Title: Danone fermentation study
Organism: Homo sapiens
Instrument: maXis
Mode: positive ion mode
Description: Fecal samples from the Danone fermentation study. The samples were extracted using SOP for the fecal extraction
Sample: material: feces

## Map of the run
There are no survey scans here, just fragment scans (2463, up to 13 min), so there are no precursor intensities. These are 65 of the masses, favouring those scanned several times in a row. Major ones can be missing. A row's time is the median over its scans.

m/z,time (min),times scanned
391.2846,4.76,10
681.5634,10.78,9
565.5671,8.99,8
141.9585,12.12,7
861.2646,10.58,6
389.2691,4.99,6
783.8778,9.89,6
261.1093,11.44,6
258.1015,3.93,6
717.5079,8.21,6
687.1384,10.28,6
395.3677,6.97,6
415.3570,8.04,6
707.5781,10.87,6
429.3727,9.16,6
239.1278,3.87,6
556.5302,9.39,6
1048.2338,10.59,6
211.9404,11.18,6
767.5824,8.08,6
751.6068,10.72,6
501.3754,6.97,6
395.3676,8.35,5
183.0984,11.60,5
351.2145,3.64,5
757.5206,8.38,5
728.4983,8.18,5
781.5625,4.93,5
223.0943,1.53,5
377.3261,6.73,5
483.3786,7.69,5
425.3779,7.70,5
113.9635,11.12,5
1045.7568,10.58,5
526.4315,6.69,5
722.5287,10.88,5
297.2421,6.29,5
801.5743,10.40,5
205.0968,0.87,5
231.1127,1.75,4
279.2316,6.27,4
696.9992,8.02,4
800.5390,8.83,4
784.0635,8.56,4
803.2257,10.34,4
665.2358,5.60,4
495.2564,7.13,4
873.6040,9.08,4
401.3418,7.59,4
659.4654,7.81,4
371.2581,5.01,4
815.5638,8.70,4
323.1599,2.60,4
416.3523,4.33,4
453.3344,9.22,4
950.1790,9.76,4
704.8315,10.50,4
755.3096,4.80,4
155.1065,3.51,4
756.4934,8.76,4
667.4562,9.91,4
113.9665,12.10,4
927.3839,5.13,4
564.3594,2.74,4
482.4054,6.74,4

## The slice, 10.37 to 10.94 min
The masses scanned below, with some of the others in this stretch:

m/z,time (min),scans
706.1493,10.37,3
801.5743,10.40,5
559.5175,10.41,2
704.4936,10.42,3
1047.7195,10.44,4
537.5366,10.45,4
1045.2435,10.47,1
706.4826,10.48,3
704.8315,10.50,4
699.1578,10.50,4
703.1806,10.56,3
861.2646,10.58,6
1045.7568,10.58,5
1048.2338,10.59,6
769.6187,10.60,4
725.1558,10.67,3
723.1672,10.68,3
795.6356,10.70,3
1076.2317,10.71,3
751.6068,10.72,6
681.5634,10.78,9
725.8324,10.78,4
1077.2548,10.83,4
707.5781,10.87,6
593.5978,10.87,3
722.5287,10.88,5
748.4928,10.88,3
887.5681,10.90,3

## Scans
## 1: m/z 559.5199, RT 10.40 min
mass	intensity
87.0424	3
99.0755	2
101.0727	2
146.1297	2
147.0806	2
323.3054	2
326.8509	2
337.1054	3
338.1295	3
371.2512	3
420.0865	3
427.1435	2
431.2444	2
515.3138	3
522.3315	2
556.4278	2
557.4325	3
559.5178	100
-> Composition C34H68N2NaO2+; not identified further. Another ion of the same compound would help confirm this.

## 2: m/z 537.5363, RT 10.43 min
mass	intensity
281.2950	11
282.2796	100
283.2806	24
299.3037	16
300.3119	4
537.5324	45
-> Tentatively N-[2-(hexadecanoylamino)ethyl]hexadecanamide, CCCCCCCCCCCCCCCC(=O)NCCNC(=O)CCCCCCCCCCCCCCC or a related isomer (C34H68N2O2, [M+H]+). Likely class: Fatty Acyls.
Peaks: m/z 537.5324 precursor; m/z 282.2796 C18H36NO+; m/z 281.2950 C18H37N2+

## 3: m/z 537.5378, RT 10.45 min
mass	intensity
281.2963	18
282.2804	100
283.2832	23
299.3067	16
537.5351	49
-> Ion formula probably C34H69N2O2+. This scan alone may not settle the call.

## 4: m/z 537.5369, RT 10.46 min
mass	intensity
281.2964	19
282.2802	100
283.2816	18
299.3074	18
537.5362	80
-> Ion formula probably C34H69N2O2+. This scan alone may not settle the call.

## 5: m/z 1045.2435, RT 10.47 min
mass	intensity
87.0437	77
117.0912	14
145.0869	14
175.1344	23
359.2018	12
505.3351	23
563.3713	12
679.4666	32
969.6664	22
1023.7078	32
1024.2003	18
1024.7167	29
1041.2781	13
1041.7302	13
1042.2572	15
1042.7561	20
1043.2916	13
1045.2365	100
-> Fragments with one fitting formula: 117.0912 C6H13O2+, 87.0437 C4H7O2+.

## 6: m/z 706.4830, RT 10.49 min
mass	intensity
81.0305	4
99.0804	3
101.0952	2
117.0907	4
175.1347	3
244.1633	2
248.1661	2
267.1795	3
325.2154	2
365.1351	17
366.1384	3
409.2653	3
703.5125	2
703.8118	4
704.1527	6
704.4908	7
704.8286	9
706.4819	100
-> Fragments with one fitting formula: 117.0907 C6H13O2+, 99.0804 C6H11O+.

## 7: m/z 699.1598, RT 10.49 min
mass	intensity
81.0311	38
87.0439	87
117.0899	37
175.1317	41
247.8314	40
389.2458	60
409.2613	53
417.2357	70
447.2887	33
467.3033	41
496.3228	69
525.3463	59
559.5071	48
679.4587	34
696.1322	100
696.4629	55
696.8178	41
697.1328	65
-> Fragments with one fitting formula: 87.0439 C4H7O2+.

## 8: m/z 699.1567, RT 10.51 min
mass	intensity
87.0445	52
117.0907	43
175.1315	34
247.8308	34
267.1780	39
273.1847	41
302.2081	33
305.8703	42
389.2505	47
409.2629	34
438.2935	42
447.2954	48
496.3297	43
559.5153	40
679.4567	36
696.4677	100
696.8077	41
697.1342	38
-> Fragments with one fitting formula: 117.0907 C6H13O2+, 87.0445 C4H7O2+.

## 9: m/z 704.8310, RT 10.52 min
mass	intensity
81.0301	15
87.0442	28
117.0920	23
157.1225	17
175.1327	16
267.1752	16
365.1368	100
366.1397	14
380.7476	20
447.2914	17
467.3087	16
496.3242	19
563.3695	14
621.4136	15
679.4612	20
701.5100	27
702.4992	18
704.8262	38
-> Fragments with one fitting formula: 157.1225 C9H17O2+, 87.0442 C4H7O2+.

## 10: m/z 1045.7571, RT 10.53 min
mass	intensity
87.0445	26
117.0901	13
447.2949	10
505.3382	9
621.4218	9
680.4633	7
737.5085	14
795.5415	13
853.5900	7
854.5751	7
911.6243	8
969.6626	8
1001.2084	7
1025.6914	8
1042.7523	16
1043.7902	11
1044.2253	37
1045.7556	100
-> Fragments with one fitting formula: 87.0445 C4H7O2+.

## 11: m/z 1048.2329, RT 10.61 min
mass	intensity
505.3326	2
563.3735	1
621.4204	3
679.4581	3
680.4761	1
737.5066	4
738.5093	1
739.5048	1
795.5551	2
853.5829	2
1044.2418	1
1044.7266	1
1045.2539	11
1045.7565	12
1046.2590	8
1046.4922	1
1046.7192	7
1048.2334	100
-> Not annotated.

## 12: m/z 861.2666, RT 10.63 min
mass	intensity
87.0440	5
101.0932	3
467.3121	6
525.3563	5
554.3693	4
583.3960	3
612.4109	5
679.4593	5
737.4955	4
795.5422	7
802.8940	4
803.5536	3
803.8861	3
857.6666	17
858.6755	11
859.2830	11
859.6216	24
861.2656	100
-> Fragments with one fitting formula: 87.0440 C4H7O2+.

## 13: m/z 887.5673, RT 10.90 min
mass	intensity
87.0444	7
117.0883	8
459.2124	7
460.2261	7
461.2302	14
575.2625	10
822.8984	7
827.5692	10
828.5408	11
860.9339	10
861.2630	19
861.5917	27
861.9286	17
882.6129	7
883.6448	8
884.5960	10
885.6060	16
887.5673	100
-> Ion formula probably C55H75N4O6+. This scan alone may not settle the call.

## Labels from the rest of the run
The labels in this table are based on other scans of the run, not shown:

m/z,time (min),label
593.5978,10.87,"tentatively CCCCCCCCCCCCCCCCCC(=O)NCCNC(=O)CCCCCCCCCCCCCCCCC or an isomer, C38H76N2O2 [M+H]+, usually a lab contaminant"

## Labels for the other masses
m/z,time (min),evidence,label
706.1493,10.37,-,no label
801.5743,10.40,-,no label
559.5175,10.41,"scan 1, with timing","probably [M+Na]+ of the molecule that gives 537.5366 (tentatively N-[2-(hexadecanoylamino)ethyl]hexadecanamide or an isomer), usually a lab contaminant"
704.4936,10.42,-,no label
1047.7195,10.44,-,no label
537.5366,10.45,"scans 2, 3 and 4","tentatively N-[2-(hexadecanoylamino)ethyl]hexadecanamide or an isomer, C34H68N2O2 [M+H]+, usually a lab contaminant"
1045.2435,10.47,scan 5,no label
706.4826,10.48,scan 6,no label
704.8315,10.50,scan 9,no label
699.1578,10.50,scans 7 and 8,no label
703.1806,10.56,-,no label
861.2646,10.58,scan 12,no label
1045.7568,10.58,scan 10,no label
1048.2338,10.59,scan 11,no label
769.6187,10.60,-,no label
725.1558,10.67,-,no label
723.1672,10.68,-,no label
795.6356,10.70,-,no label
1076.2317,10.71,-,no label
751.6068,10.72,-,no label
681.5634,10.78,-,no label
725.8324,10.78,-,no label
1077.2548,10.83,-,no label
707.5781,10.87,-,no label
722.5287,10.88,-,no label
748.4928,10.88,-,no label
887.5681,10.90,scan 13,tentatively C55H75N4O6+

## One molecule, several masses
- At 10.45 min, 2 masses probably come from one molecule, tentatively N-[2-(hexadecanoylamino)ethyl]hexadecanamide or an isomer (C34H68N2O2), usually a lab contaminant: 537.5366 [M+H]+ and 559.5175 [M+Na]+.